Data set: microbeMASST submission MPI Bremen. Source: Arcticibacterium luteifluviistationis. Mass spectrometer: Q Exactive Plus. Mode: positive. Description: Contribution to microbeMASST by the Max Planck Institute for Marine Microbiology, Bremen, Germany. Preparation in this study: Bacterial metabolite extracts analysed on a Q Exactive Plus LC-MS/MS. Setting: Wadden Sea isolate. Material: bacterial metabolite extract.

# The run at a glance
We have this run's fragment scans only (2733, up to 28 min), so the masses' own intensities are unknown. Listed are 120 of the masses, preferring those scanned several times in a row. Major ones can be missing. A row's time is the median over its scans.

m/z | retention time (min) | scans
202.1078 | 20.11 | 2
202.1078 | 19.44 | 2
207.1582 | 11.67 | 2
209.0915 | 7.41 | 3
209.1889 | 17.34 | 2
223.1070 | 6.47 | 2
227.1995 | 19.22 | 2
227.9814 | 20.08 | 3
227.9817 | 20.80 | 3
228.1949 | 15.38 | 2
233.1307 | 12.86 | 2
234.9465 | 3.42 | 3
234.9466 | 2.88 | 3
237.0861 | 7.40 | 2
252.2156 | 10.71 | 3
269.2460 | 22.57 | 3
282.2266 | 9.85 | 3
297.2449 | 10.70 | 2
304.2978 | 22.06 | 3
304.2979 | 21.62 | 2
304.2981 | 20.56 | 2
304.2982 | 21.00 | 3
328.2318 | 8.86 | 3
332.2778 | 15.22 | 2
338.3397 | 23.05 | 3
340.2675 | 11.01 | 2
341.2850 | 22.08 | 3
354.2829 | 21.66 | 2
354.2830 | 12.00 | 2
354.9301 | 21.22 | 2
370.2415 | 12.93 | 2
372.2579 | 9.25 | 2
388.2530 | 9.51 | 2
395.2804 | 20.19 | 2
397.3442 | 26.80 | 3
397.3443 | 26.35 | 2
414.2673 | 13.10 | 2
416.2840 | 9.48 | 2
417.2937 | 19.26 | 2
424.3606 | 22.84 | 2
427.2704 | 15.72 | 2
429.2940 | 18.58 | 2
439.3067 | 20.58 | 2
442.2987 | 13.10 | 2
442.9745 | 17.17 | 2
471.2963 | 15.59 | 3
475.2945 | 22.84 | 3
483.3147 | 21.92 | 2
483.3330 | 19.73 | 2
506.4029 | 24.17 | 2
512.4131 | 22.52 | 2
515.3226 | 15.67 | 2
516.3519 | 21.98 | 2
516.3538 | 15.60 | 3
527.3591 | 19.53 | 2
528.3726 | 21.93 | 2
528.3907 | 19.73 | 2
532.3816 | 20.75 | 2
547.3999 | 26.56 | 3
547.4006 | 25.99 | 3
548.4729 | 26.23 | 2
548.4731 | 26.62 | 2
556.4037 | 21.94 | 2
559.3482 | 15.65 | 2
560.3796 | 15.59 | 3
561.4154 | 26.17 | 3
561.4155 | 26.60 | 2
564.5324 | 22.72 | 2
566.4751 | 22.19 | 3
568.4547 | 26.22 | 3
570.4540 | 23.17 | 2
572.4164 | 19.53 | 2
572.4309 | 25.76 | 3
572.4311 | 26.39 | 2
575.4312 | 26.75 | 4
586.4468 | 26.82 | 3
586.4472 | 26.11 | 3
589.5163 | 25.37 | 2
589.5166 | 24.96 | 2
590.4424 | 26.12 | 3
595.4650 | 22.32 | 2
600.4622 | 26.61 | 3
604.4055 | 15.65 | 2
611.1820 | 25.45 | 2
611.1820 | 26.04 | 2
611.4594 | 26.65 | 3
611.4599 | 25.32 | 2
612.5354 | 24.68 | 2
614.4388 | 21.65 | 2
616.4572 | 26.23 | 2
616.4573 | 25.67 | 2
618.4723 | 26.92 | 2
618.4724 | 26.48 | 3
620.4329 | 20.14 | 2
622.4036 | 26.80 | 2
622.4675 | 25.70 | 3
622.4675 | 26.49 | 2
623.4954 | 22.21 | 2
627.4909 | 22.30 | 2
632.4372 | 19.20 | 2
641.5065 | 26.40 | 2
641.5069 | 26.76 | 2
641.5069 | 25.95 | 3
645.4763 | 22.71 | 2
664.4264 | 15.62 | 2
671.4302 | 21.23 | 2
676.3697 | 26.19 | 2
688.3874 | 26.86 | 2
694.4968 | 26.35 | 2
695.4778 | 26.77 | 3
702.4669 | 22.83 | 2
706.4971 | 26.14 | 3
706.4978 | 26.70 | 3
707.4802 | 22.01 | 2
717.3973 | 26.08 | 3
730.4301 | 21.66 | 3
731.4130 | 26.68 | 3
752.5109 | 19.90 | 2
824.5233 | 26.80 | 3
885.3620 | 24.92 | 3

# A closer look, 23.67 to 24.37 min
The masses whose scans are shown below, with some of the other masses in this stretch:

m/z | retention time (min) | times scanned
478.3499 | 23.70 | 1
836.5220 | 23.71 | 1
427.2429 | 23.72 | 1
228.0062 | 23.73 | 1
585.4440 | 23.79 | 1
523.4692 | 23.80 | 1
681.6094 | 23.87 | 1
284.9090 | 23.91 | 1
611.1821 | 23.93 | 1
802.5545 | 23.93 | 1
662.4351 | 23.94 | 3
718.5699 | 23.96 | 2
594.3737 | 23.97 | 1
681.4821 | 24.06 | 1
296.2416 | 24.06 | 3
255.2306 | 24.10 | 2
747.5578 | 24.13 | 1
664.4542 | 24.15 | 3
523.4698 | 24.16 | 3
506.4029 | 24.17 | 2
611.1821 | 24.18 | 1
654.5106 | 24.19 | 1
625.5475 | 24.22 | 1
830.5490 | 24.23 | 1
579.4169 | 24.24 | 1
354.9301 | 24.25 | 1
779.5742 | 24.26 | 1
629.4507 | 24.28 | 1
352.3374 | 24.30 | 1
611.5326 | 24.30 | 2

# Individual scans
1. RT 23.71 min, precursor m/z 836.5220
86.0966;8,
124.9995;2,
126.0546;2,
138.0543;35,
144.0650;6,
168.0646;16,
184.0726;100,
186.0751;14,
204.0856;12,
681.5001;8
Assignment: Formula only (level 4): ion C49H75NO8P+; adduct uncertain.
Assigned peaks:
681.5001: C43H70O4P+
204.0856: C8H14NO5+
184.0726: C5H15NO4P+
168.0646: C8H10NO3+
144.0650: C6H10NO3+
138.0543: C7H8NO2+
86.0966: C5H12N+

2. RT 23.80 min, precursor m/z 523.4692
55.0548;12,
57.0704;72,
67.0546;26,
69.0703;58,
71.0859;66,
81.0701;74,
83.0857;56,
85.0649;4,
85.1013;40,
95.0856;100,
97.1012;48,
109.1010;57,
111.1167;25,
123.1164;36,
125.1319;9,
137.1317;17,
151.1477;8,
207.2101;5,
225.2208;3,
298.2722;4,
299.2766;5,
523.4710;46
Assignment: Composition C33H63O4+; not identified further.
Assigned peaks:
523.4710: precursor
207.2101: C15H27+
151.1477: C11H19+
137.1317: C10H17+
125.1319: C9H17+
123.1164: C9H15+
111.1167: C8H15+
109.1010: C8H13+
97.1012: C7H13+
95.0856: C7H11+
85.1013: C6H13+
83.0857: C6H11+
81.0701: C6H9+
71.0859: C5H11+
69.0703: C5H9+
67.0546: C5H7+
57.0704: C4H9+
55.0548: C4H7+

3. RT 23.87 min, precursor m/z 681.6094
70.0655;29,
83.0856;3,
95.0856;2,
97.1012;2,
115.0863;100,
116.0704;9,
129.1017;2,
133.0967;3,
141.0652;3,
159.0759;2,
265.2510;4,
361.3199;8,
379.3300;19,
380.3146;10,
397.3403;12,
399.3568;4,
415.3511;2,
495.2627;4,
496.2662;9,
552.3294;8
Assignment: Ion C41H81N2O5+, likely [M+H]+ of C41H80N2O5; structure open. Likely class: Carboxylic acids and derivatives.
Chance of each structure for C41H80N2O5 [M+H]+:
CCCCCCCCCCCCCCCCCC(=O)OC(CCCCCCCCCCCCCCC)CC(=O)NC(CCCN)C(=O)O (43%)
CCCCCCCCCCCCCCCCCC(=O)OC(CCCCCCCCC)CCCCCCCC(=O)NC(CCCN)C(=O)O (6%)
none of these (51%)
Assigned peaks:
399.3568: C23H47N2O3+
397.3403: C23H45N2O3+
380.3146: C23H42NO3+
379.3300: C23H43N2O2+
361.3199: C23H41N2O+
265.2510: C18H33O+
116.0704: C5H10NO2+
115.0863: C5H11N2O+
70.0655: C4H8N+

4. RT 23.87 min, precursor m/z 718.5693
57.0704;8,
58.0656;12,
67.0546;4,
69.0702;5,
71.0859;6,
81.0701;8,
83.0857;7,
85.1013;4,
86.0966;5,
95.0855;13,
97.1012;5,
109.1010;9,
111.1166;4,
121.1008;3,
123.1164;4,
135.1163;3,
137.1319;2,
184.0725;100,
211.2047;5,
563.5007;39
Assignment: ether phosphatidylcholine; PC O-32:1; C40H80NO7P; [M+H]+.
Assigned peaks:
563.5007: C36H67O4+
211.2047: C14H27O+
184.0725: C5H15NO4P+
123.1164: C9H15+
109.1010: C8H13+
97.1012: C7H13+
95.0855: C7H11+
86.0966: C5H12N+
85.1013: C6H13+
83.0857: C6H11+
81.0701: C6H9+
71.0859: C5H11+
69.0702: C5H9+
58.0656: C3H8N+
57.0704: C4H9+

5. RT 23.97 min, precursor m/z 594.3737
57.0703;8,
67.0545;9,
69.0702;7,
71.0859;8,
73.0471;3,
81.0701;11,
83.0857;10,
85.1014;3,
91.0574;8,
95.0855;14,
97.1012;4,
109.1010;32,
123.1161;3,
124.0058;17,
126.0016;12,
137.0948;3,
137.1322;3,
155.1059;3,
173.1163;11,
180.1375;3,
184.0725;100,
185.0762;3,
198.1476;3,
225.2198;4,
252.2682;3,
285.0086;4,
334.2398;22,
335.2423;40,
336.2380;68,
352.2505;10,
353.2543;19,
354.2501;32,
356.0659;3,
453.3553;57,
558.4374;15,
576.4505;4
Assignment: Composition C29H57NO9P+; not identified further. Likely class: Glycerophospholipids.
Assigned peaks:
453.3553: C27H49O5+
353.2543: C20H35NO4+•
336.2380: C16H34NO6+
335.2423: C17H35O6+
184.0725: C5H15NO4P+
173.1163: C9H17O3+
109.1010: C8H13+
97.1012: C7H13+
95.0855: C7H11+
83.0857: C6H11+
81.0701: C6H9+
71.0859: C5H11+
69.0702: C5H9+
67.0545: C5H7+
57.0703: C4H9+

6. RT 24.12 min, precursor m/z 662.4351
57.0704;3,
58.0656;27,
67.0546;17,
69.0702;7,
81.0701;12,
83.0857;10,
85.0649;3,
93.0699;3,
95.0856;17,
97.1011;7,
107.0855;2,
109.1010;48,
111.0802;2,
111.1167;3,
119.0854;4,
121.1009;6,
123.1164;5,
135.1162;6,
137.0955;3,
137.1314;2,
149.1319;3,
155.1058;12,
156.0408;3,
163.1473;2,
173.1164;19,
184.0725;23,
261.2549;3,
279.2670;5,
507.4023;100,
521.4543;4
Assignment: Ion C34H65NO9P+, likely [M+H]+ of C34H64NO9P; structure open. Likely class: Glycerophospholipids.
Assigned peaks:
507.4023: C31H55O5+
279.2670: C19H35O+
184.0725: C5H15NO4P+
173.1164: C9H17O3+
155.1058: C9H15O2+
135.1162: C10H15+
123.1164: C9H15+
121.1009: C9H13+
109.1010: C8H13+
97.1011: C7H13+
95.0856: C7H11+
83.0857: C6H11+
81.0701: C6H9+
69.0702: C5H9+
67.0546: C5H7+
58.0656: C3H8N+

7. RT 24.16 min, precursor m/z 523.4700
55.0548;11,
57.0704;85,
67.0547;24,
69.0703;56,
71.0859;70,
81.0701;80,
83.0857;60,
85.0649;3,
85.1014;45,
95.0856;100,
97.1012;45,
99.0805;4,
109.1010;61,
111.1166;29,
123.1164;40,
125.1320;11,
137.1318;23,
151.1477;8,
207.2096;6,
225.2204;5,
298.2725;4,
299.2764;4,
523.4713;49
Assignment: Ion C33H63O4+, likely [M+H-H2O]+ of C33H64O5; structure open.
Assigned peaks:
523.4713: precursor
225.2204: C15H29O+
207.2096: C15H27+
151.1477: C11H19+
137.1318: C10H17+
125.1320: C9H17+
123.1164: C9H15+
111.1166: C8H15+
109.1010: C8H13+
97.1012: C7H13+
95.0856: C7H11+
85.1014: C6H13+
83.0857: C6H11+
81.0701: C6H9+
71.0859: C5H11+
69.0703: C5H9+
67.0547: C5H7+
57.0704: C4H9+
55.0548: C4H7+

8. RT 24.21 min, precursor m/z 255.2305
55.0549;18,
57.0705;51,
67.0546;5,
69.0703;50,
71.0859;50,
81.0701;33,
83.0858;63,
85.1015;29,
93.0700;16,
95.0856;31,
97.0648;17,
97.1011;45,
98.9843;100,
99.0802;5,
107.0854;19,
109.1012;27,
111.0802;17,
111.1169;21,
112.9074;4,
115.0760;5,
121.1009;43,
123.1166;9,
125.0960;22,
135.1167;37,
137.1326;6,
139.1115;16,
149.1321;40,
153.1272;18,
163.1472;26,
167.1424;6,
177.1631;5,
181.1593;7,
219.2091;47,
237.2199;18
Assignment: Composition C16H31O2+; not identified further. Likely class: Fatty Acyls.
Assigned peaks:
237.2199: C16H29O+ (loss of H2O)
181.1593: C12H21O+ (loss of C4H10O)
177.1631: C13H21+
167.1424: C11H19O+ (loss of C5H12O)
153.1272: C10H17O+
139.1115: C9H15O+
137.1326: C10H17+
135.1167: C10H15+
125.0960: C8H13O+
123.1166: C9H15+
121.1009: C9H13+
115.0760: C6H11O2+
111.1169: C8H15+
111.0802: C7H11O+
109.1012: C8H13+
107.0854: C8H11+
99.0802: C6H11O+
97.1011: C7H13+
97.0648: C6H9O+
95.0856: C7H11+
93.0700: C7H9+
85.1015: C6H13+
83.0858: C6H11+
81.0701: C6H9+
71.0859: C5H11+
69.0703: C5H9+
67.0546: C5H7+
57.0705: C4H9+
55.0549: C4H7+

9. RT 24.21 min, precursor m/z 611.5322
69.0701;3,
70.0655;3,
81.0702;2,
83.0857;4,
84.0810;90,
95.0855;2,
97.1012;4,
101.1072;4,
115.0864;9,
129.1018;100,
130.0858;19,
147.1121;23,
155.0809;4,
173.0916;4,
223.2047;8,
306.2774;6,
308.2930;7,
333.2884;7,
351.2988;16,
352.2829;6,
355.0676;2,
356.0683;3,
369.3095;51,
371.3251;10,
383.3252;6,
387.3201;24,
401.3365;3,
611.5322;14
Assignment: Tentatively 5-amino-2-(9-undecanoyloxyicosanoylamino)pentanoic acid, CCCCCCCCCCCC(CCCCCCCC(=O)NC(CCCN)C(=O)O)OC(=O)CCCCCCCCCC or a related isomer (C36H70N2O5, [M+H]+).
Assigned peaks:
611.5322: precursor
387.3201: C21H43N2O4+
383.3252: C22H43N2O3+
371.3251: C21H43N2O3+
369.3095: C21H41N2O3+
352.2829: C21H38NO3+
351.2988: C21H39N2O2+
333.2884: C21H37N2O+
308.2930: C20H38NO+
306.2774: C20H36NO+
223.2047: C15H27O+
155.0809: C7H11N2O2+
147.1121: C6H15N2O2+
130.0858: C6H12NO2+
129.1018: C6H13N2O+
115.0864: C5H11N2O+
84.0810: C5H10N+

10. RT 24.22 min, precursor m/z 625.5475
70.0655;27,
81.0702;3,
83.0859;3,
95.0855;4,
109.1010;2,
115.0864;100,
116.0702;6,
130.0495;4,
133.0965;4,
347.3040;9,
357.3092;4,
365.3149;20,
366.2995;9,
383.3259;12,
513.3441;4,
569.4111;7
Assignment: Ion C37H73N2O5+, likely [M+H]+ of C37H72N2O5; structure open.
Chance of each structure for C37H72N2O5 [M+H]+:
Ornithine-containing lipid, CC(C)CCCCCCCCCCCC(=O)OC(CCCCCCCCCCCC(C)C)CC(=O)NC(CCCN)C(=O)O (15%)
CCCCCCCCCCCCCCC(CC(=O)NC(CCCN)C(=O)O)OC(=O)CCCCCCCCCCCC(C)C (in silico) (6%)
CCCCCCCCCCCCCCC(=O)OC(CCCCCCCCCCCCCC)CC(=O)NC(CCCN)C(=O)O (in silico) (3%)
none of these (76%)
Assigned peaks:
383.3259: C22H43N2O3+
366.2995: C22H40NO3+
365.3149: C22H41N2O2+
357.3092: C20H41N2O3+
130.0495: C5H8NO3+
116.0702: C5H10NO2+
115.0864: C5H11N2O+
70.0655: C4H8N+

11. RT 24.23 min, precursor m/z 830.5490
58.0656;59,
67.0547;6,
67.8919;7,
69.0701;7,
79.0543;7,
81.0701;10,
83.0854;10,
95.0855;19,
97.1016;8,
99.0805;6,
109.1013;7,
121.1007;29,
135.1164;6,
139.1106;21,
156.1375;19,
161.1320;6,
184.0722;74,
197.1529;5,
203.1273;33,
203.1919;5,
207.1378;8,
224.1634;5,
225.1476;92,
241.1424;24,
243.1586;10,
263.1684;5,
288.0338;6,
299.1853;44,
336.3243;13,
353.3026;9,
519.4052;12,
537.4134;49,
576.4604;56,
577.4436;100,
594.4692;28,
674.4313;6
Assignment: Small ions: 161.1320 C12H17+, 135.1164 C10H15+, 121.1007 C9H13+, 109.1013 C8H13+, 99.0805 C6H11O+, 97.1016 C7H13+, 95.0855 C7H11+, 83.0854 C6H11+, 81.0701 C6H9+, 79.0543 C6H7+, 69.0701 C5H9+, 67.0547 C5H7+, 58.0656 C3H8N+. No confident formula. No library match.

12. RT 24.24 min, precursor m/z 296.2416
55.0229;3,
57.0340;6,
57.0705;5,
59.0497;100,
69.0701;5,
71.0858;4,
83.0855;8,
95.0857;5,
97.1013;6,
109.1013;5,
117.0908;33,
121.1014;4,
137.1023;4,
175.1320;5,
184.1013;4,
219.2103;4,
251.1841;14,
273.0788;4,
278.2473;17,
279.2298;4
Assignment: Best ion formula, uncertain: C14H34NO5+.
Chance of each structure for C14H30O5 [M+NH4]+:
CCOCC(C)OCC(C)OCC(C)OCC(C)O (27%)
2-[2-[2-(2-ethoxypropoxy)propoxy]propoxy]propan-1-ol, CCOC(C)COC(C)COC(C)COC(C)CO (8%)
CCOCCCOCCCOCCCOCCCO (in silico) (3%)
none of these (62%)
Assigned peaks:
251.1841: C12H27O5+ (loss of C2H7N)
117.0908: C6H13O2+
109.1013: C8H13+
97.1013: C7H13+
95.0857: C7H11+
83.0855: C6H11+
71.0858: C5H11+
69.0701: C5H9+
59.0497: C3H7O+
57.0705: C4H9+
57.0340: C3H5O+

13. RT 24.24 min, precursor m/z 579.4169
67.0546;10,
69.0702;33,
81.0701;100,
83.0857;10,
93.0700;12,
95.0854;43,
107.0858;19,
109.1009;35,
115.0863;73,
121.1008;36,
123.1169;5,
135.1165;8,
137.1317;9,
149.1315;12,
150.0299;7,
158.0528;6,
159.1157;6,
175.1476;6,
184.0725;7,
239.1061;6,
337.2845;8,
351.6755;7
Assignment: Small ions: 137.1317 C10H17+, 135.1165 C10H15+, 123.1169 C9H15+, 121.1008 C9H13+, 115.0863 C5H11N2O+, 109.1009 C8H13+, 107.0858 C8H11+, 95.0854 C7H11+, 93.0700 C7H9+, 83.0857 C6H11+, 81.0701 C6H9+, 69.0702 C5H9+, 67.0546 C5H7+. No confident formula. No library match.

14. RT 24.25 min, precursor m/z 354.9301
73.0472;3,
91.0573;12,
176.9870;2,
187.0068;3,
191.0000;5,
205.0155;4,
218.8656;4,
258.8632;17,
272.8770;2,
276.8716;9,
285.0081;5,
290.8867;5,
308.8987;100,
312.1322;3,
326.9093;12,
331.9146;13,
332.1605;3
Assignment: Likely inorganic or metal-containing ion.

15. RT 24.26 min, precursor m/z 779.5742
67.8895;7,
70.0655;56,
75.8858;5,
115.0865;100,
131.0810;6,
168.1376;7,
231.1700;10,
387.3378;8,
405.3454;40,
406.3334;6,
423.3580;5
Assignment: Small ions: 131.0810 C5H11N2O2+, 115.0865 C5H11N2O+, 70.0655 C4H8N+. Possible markers: 70.0655 (proline immonium). No confident formula. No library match.

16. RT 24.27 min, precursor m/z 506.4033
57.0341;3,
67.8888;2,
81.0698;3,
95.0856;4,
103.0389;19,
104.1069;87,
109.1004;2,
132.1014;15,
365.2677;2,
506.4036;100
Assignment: Candidate ion formulas, none certain: C27H56NO7+, score 0.58. Assuming C27H56NO7+: peaks explained: 103.0389 C4H7O3+, 95.0856 C7H11+. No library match.

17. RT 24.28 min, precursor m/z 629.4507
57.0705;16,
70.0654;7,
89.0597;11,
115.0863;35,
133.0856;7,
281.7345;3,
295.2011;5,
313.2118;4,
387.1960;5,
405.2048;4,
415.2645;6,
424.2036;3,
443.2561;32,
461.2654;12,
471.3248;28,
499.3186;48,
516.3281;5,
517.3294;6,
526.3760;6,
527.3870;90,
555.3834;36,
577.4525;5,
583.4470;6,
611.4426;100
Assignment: Precursor loses H2O to 611.4426. Small ions: 133.0856 C6H13O3+, 115.0863 C5H11N2O+, 89.0597 C4H9O2+, 70.0654 C4H8N+. No confident formula. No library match.

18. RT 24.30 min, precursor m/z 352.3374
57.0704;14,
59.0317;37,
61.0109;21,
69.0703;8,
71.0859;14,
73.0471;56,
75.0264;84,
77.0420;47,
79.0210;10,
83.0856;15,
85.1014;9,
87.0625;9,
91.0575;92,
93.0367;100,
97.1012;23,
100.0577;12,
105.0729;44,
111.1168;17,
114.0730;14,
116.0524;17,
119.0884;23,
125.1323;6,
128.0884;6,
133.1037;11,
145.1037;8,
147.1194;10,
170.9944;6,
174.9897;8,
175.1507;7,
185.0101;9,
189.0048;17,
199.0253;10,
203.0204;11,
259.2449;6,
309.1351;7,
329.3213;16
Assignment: Small ions: 125.1323 C9H17+, 111.1168 C8H15+, 97.1012 C7H13+, 85.1014 C6H13+, 83.0856 C6H11+, 71.0859 C5H11+, 69.0703 C5H9+, 57.0704 C4H9+. No confident formula. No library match.

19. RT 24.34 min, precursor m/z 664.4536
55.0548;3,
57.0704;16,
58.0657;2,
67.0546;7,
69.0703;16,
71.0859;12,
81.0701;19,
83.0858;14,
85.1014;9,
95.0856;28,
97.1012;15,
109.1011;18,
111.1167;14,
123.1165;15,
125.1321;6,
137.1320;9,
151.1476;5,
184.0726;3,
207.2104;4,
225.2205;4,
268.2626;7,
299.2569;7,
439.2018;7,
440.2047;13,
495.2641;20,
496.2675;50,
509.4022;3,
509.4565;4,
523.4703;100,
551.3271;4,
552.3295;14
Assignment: Best ion formula, uncertain: C42H64O4P+. What was isolated is the M+1 isotope of that ion.

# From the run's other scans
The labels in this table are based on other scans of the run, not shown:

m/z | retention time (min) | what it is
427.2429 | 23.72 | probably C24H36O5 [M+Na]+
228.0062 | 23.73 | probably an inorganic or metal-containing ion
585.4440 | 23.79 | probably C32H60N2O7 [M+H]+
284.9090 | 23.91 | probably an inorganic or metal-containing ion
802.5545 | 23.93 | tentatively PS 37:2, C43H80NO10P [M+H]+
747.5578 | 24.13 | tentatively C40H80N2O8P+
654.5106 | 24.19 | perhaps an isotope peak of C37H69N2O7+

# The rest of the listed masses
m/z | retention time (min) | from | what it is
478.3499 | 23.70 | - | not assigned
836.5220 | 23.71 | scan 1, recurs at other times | C49H75NO8P+ (perhaps background, or a peak's tail)
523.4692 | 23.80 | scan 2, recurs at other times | C33H63O4+ (perhaps background, or a peak's tail)
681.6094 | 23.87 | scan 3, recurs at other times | probably C41H80N2O5 [M+H]+ (perhaps background, or a peak's tail)
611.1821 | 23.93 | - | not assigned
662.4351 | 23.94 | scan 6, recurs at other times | probably C34H64NO9P [M+H]+ (perhaps background, or a peak's tail)
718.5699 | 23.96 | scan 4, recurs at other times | PC O-32:1, C40H80NO7P [M+H]+ (perhaps background, or a peak's tail)
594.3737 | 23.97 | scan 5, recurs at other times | C29H57NO9P+ (perhaps background, or a peak's tail)
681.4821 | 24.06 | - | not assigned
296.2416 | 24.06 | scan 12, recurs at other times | tentatively C14H34NO5+ (perhaps background, or a peak's tail)
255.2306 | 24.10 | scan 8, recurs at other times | C16H31O2+ (perhaps background, or a peak's tail)
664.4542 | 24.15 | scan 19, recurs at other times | perhaps an isotope peak of C42H64O4P+ (perhaps background, or a peak's tail)
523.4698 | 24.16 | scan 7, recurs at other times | probably C33H64O5 [M+H-H2O]+ (perhaps background, or a peak's tail)
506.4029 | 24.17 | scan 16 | not assigned
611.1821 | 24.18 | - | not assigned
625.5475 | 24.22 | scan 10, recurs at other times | probably C37H72N2O5 [M+H]+ (perhaps background, or a peak's tail)
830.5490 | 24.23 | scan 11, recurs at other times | not assigned (perhaps background, or a peak's tail)
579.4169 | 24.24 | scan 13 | not assigned
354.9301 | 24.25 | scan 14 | probably an inorganic or metal-containing ion
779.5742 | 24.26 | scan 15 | not assigned
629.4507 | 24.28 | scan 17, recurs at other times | not assigned (perhaps background, or a peak's tail)
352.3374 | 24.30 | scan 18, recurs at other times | not assigned (perhaps background, or a peak's tail)
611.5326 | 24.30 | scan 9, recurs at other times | tentatively 5-amino-2-(9-undecanoyloxyicosanoylamino)pentanoic acid or an isomer, C36H70N2O5 [M+H]+ (perhaps background, or a peak's tail)